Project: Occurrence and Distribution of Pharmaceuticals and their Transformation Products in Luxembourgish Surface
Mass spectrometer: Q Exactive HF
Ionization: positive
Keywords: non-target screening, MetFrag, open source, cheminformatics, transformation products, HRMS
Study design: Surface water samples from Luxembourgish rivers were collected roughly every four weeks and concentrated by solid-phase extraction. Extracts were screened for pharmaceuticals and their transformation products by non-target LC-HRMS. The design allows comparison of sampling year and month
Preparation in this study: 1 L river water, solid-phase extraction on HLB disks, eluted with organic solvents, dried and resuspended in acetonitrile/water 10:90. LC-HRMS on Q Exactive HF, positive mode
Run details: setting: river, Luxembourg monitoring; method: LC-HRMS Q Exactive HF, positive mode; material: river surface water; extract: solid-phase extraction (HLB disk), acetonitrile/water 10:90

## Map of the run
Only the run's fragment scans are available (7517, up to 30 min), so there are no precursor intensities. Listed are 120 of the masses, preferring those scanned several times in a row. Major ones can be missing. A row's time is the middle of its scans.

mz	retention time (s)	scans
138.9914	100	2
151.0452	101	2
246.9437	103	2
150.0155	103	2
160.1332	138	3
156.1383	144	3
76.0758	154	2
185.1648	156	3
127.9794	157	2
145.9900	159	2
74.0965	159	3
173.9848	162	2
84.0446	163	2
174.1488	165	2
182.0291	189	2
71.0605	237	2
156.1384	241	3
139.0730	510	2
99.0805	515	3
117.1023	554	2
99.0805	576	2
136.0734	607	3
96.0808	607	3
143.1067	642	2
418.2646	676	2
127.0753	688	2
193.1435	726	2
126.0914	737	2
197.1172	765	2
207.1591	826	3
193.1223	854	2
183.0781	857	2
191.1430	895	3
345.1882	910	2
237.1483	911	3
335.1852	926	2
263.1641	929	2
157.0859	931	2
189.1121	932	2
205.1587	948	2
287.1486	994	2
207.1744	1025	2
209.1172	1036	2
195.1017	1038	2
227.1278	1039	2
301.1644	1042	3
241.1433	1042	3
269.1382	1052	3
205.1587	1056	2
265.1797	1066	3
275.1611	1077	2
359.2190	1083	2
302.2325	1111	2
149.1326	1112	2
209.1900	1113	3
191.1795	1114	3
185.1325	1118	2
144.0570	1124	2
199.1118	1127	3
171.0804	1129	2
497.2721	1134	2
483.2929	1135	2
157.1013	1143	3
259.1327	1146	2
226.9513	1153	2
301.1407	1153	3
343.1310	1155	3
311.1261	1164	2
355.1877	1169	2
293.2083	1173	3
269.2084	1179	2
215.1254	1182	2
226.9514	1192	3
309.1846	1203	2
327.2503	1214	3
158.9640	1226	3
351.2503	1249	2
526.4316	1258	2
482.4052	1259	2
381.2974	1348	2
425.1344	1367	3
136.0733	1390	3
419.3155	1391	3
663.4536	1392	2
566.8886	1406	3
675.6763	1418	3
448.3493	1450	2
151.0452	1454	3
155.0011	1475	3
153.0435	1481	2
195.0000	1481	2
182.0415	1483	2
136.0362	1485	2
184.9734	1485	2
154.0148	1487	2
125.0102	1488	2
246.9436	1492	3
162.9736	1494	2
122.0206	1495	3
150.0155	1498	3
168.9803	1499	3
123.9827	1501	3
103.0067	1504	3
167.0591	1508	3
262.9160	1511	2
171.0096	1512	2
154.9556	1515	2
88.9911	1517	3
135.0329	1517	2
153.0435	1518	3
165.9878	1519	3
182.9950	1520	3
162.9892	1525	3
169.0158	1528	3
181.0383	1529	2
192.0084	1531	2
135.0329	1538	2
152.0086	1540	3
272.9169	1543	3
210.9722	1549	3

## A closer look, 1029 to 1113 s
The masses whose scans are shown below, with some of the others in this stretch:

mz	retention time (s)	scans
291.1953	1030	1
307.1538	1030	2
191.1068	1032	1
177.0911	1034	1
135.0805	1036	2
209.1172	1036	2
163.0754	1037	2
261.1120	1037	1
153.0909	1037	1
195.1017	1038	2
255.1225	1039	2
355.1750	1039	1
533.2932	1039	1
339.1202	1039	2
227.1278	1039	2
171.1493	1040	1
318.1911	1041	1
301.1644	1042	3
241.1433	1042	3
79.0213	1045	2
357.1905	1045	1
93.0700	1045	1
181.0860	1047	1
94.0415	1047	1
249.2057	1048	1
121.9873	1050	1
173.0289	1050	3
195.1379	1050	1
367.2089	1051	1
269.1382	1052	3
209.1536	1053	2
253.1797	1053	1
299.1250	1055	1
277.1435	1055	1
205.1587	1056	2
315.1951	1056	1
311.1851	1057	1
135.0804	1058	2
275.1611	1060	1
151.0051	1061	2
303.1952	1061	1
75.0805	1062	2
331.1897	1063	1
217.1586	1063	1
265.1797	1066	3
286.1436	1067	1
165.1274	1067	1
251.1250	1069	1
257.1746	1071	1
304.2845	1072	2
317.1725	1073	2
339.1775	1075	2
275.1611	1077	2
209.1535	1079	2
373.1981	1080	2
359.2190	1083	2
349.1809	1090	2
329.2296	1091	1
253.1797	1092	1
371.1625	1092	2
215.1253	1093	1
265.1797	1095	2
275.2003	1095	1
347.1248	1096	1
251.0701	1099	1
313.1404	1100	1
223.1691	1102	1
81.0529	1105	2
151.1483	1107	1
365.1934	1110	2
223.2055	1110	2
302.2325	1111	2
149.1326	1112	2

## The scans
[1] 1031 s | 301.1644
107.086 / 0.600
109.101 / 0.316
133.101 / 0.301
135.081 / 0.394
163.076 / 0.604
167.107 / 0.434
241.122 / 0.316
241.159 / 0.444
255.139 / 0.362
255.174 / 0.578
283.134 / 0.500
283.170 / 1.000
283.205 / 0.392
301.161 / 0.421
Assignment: By mass alone: 135.081 C9H11O+, 133.101 C10H13+, 109.101 C8H13+, 107.086 C8H11+. No formula scored well. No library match.

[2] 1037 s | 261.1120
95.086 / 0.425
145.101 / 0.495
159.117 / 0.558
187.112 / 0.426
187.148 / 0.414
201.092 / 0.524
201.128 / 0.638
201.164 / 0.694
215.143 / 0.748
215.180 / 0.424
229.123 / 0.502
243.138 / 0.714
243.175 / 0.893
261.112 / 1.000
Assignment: Ion formula probably C15H17O4+. (p = 0.63).
Peaks: 261.112 C15H17O4+ (precursor) | 201.092 C13H13O2+ loss of C2H4O2 | 187.112 C13H15O+ loss of C2H2O3 | 159.117 C12H15+ | 145.101 C11H13+ | 95.086 C7H11+

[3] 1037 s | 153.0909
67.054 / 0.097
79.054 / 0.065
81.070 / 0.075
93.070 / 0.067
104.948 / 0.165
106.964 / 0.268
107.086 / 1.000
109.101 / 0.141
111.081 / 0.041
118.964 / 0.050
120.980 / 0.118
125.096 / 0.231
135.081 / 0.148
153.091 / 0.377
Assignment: Composition C9H13O2+; not identified further. A better scan would help confirm this. (p = 0.95).
Peaks: 153.091 C9H13O2+ (precursor) | 135.081 C9H11O+ loss of H2O | 125.096 C8H13O+ loss of CO | 111.081 C7H11O+ loss of C2H2O | 109.101 C8H13+ loss of CO2 | 107.086 C8H11+ loss of CH2O2 | 93.070 C7H9+ loss of C2H4O2 | 81.070 C6H9+ loss of C3H4O2 | 79.054 C6H7+ loss of C3H6O2 | 67.054 C5H7+ loss of C4H6O2

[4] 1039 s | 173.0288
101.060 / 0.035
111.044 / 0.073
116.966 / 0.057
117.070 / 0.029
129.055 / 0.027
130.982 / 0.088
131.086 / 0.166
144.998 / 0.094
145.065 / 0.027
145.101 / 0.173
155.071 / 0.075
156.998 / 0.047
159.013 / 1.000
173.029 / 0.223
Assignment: By mass alone: 111.044 C6H7O2+. No formula scored well. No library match.

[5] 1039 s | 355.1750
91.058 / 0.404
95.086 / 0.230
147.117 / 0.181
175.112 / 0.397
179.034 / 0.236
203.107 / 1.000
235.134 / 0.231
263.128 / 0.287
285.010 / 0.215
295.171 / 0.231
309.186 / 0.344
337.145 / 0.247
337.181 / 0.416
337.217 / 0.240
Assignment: Ion formula probably C18H27O7+. (p = 0.57).
Peaks: 263.128 C15H19O4+ loss of C3H8O3 | 235.134 C14H19O3+ | 203.107 C13H15O2+ | 179.034 C9H7O4+ | 175.112 C12H15O+ | 147.117 C11H15+ | 95.086 C7H11+

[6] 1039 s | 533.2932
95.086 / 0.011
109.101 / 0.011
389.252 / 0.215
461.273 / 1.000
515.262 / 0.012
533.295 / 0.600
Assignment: Ion formula probably C24H46NaO11+. (p = 0.67).
Peaks: 533.295 C24H46NaO11+ (precursor) | 461.273 C21H42NaO9+ loss of C3H4O2 | 389.252 C18H38NaO7+

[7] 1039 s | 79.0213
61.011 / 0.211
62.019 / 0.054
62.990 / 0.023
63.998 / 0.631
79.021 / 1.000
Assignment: Best structure, with high confidence: Dimethyl sulfoxide, C[S+](C)[O-] (C2H6OS, [M+H]+). (p = 0.90).
Peaks: 79.021 C2H7OS+ (precursor) | 61.011 C2H5S+ loss of H2O
Possible structures for C2H6OS [M+H]+ (probability): Dimethyl sulfoxide, C[S+](C)[O-]: 90% | not listed: 10%

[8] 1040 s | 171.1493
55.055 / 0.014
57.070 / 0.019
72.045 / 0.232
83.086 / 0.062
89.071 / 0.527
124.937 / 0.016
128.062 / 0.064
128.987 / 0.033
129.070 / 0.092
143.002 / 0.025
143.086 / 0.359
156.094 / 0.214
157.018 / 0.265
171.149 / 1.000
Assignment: C9H19N2O+; most likely C9H18N2O as [M+H]+. No structure assigned.

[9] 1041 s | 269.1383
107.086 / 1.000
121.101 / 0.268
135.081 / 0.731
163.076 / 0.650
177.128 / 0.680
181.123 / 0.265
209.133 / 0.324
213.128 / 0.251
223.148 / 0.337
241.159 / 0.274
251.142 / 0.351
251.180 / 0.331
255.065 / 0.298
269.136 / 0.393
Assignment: Ion formula probably C14H21O5+. A better scan would help confirm this. (p = 0.80).
Peaks: 269.136 C14H21O5+ (precursor) | 181.123 C11H17O2+ loss of C3H4O3 | 177.128 C12H17O+ loss of C2H4O4 | 163.076 C10H11O2+ | 135.081 C9H11O+ | 121.101 C9H13+ | 107.086 C8H11+

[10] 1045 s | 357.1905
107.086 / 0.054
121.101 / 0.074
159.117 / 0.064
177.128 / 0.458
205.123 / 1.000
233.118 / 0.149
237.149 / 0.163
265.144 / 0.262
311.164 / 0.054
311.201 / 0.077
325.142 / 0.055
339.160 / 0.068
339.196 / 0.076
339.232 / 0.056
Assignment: C18H29O7+; most likely C18H28O7 as [M+H]+. No structure assigned. (p = 0.83).
Peaks: 265.144 C15H21O4+ loss of C3H8O3 | 237.149 C14H21O3+ | 205.123 C13H17O2+ | 177.128 C12H17O+ | 159.117 C12H15+ | 121.101 C9H13+ | 107.086 C8H11+

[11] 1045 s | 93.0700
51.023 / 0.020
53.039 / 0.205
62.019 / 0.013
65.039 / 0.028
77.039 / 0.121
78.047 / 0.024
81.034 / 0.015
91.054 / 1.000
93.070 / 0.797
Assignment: Composition C7H9+; not identified further.

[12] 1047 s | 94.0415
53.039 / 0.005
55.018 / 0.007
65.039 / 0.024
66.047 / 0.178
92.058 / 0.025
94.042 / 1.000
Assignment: Precursor loses CO to 66.047. By mass alone: 65.039 C5H5+. No formula scored well. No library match.

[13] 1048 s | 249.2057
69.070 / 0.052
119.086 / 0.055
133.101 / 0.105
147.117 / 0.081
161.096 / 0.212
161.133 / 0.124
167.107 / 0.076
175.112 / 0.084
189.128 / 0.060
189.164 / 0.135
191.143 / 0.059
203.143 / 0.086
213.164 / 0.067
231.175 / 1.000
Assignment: Ion formula probably C13H29O4+. This spectrum alone may not be enough to confirm it. Much of the strong signal is not assigned to this ion.

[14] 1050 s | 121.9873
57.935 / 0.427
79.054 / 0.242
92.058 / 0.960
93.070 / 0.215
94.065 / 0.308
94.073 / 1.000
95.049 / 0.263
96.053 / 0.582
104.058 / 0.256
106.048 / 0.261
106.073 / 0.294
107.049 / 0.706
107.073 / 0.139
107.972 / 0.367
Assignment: Likely inorganic or metal-containing ion. A better scan would help confirm this. (p = 0.78)

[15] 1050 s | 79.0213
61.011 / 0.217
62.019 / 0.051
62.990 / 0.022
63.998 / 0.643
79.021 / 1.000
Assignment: Best structure, with high confidence: Dimethyl sulfoxide, C[S+](C)[O-] (C2H6OS, [M+H]+). (p = 0.90).
Peaks: 79.021 C2H7OS+ (precursor) | 61.011 C2H5S+ loss of H2O
Possible structures for C2H6OS [M+H]+ (probability): Dimethyl sulfoxide, C[S+](C)[O-]: 90% | not listed: 10%

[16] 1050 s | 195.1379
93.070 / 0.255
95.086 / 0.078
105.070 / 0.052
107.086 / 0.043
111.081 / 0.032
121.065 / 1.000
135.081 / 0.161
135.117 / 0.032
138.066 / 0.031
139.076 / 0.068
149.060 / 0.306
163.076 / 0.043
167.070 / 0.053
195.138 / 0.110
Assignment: C12H19O2+; most likely C12H18O2 as [M+H]+. No structure assigned. (p = 0.77).
Peaks: 195.138 C12H19O2+ (precursor) | 139.076 C8H11O2+ loss of C4H8 | 135.081 C9H11O+ loss of C3H8O | 121.065 C8H9O+ loss of C4H10O | 107.086 C8H11+ loss of C4H8O2 | 105.070 C8H9+ loss of C4H10O2 | 95.086 C7H11+ | 93.070 C7H9+

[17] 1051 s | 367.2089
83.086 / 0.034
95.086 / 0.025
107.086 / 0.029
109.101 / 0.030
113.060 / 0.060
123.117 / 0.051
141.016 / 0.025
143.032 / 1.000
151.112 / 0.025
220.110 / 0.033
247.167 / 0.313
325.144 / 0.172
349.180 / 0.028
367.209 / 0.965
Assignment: C18H32NaO6+; most likely C18H32O6 as [M+Na]+. No structure assigned. (p = 0.73).
Peaks: 367.209 C18H32NaO6+ (precursor) | 247.167 C14H24NaO2+ | 143.032 C4H8NaO4+ | 123.117 C9H15+ | 113.060 C6H9O2+

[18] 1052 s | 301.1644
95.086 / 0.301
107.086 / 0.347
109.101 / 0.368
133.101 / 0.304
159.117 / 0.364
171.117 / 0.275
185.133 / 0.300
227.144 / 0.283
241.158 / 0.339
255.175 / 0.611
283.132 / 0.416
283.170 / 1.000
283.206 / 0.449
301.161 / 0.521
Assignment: Ion formula probably C15H25O6+. This ion alone may not settle the call.

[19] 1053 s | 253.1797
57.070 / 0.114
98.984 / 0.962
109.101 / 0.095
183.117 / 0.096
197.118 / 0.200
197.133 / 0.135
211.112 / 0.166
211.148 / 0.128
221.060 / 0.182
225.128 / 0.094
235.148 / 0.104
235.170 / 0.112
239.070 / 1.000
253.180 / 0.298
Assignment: Composition C15H25O3+; not identified further. A better scan would help confirm this.

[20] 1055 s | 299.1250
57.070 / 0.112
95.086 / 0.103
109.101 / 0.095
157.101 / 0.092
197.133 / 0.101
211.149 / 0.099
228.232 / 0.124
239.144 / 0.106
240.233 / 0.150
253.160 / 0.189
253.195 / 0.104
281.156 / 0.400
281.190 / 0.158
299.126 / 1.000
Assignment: Composition C16H20NaO4+; not identified further. This ion alone may not settle the call. (p = 0.94).
Peaks: 299.126 C16H20NaO4+ (precursor) | 197.133 C15H17+ | 157.101 C12H13+ | 109.101 C8H13+ | 95.086 C7H11+ | 57.070 C4H9+

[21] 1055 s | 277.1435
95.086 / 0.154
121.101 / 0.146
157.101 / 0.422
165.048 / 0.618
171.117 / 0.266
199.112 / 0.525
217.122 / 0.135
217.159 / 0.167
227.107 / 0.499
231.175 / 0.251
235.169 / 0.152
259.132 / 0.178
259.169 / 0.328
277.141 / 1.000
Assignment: Composition C16H21O4+; not identified further. (p = 0.98).
Peaks: 277.141 C16H21O4+ (precursor) | 259.132 C16H19O3+ loss of H2O | 227.107 C15H15O2+ | 217.122 C14H17O2+ loss of C2H4O2 | 199.112 C14H15O+ loss of C2H6O3 | 171.117 C13H15+ | 157.101 C12H13+ | 121.101 C9H13+ | 95.086 C7H11+

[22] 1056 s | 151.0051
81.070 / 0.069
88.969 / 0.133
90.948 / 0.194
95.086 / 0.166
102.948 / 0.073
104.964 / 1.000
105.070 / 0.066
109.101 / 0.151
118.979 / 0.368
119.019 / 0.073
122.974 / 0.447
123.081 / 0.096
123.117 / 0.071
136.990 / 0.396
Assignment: Likely inorganic or metal-containing ion. (p = 0.80)

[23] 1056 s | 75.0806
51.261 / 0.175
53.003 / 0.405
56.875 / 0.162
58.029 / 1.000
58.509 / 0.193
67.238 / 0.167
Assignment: C4H11O+; most likely C4H10O as [M+H]+. No structure assigned.

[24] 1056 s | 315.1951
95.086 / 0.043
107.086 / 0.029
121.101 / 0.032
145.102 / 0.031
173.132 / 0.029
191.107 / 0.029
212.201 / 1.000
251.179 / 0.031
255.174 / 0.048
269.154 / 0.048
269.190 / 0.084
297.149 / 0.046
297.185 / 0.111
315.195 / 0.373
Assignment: Composition C20H27O3+; not identified further. Much of the strong signal is not assigned to this ion.

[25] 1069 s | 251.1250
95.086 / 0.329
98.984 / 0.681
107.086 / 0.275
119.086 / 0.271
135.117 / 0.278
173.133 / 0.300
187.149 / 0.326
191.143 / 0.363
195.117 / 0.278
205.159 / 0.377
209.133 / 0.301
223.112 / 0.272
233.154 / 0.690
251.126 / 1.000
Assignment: By mass alone: 135.117 C10H15+, 107.086 C8H11+, 95.086 C7H11+. No formula scored well. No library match.

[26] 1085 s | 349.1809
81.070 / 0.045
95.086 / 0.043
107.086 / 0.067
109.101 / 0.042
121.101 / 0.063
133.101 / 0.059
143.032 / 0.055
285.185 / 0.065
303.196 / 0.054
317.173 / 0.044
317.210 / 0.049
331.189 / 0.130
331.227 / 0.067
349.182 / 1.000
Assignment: By mass alone: 133.101 C10H13+, 121.101 C9H13+, 109.101 C8H13+, 107.086 C8H11+, 95.086 C7H11+, 81.070 C6H9+. No formula scored well. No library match.

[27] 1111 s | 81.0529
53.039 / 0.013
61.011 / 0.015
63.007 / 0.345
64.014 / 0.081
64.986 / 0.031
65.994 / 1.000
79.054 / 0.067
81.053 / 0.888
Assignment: Ion formula probably C5H6N+. What was isolated is the M+1 isotope of that ion.

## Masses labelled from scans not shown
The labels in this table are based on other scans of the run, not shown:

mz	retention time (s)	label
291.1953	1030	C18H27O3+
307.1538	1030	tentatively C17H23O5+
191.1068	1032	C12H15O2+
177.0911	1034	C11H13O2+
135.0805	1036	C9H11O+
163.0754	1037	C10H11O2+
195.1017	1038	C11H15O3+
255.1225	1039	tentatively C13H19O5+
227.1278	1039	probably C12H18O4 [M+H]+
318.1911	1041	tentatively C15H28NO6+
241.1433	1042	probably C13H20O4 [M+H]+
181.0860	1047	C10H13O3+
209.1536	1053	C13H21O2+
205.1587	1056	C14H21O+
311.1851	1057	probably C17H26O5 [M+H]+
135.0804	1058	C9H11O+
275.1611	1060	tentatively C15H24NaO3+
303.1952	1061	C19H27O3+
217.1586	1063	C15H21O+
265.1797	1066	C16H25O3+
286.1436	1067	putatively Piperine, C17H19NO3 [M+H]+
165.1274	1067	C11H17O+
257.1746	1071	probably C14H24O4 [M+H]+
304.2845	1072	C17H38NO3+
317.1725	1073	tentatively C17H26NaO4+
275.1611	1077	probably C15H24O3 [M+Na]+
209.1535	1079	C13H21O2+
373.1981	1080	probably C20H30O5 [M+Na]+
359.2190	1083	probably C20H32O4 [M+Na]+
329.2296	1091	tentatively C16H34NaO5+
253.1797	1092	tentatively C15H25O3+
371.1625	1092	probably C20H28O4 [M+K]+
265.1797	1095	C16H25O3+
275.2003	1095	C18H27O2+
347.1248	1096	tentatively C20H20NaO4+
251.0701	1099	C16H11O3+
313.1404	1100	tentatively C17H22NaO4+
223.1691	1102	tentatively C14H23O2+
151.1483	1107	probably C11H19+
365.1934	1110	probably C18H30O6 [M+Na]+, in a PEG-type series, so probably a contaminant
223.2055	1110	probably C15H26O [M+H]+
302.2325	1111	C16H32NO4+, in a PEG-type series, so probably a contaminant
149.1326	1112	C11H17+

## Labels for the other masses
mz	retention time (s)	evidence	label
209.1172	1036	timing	probably [M+H-H2O]+ of the molecule that gives 227.1278 (C12H18O4)
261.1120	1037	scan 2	tentatively C15H17O4+
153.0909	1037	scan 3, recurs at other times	probably C9H13O2+ (perhaps background, or a peak's tail)
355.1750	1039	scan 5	tentatively C18H27O7+
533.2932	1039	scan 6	tentatively C24H46NaO11+
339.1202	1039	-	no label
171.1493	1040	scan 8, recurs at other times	probably C9H18N2O [M+H]+ (perhaps background, or a peak's tail)
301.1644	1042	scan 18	tentatively C15H25O6+
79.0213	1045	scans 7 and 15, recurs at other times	Dimethyl sulfoxide, C2H6OS [M+H]+, usually a lab contaminant (perhaps background, or a peak's tail)
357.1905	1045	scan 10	probably C18H28O7 [M+H]+
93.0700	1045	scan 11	probably C7H9+
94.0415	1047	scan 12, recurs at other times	no label (perhaps background, or a peak's tail)
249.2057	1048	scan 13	tentatively C13H29O4+ (the spectrum may be mixed)
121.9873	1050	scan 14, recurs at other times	probably an inorganic or metal-containing ion (perhaps background, or a peak's tail)
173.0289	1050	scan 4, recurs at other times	no label (perhaps background, or a peak's tail)
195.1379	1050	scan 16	probably C12H18O2 [M+H]+
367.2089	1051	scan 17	probably C18H32O6 [M+Na]+
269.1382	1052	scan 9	tentatively C14H21O5+
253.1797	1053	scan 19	probably C15H25O3+
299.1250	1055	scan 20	probably C16H20NaO4+
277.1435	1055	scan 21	C16H21O4+
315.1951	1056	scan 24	probably C20H27O3+ (the spectrum may be mixed)
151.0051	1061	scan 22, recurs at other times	probably an inorganic or metal-containing ion (perhaps background, or a peak's tail)
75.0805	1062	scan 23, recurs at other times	probably C4H10O [M+H]+ (perhaps background, or a peak's tail)
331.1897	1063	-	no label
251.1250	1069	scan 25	no label
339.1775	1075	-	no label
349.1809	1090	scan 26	no label
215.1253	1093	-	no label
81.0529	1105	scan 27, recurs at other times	perhaps an isotope peak of C5H6N+ (perhaps background, or a peak's tail)

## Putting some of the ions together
- At 1039 s, 2 masses probably come from one molecule, C12H18O4: 227.1278 [M+H]+ and 209.1172 [M+H-H2O]+.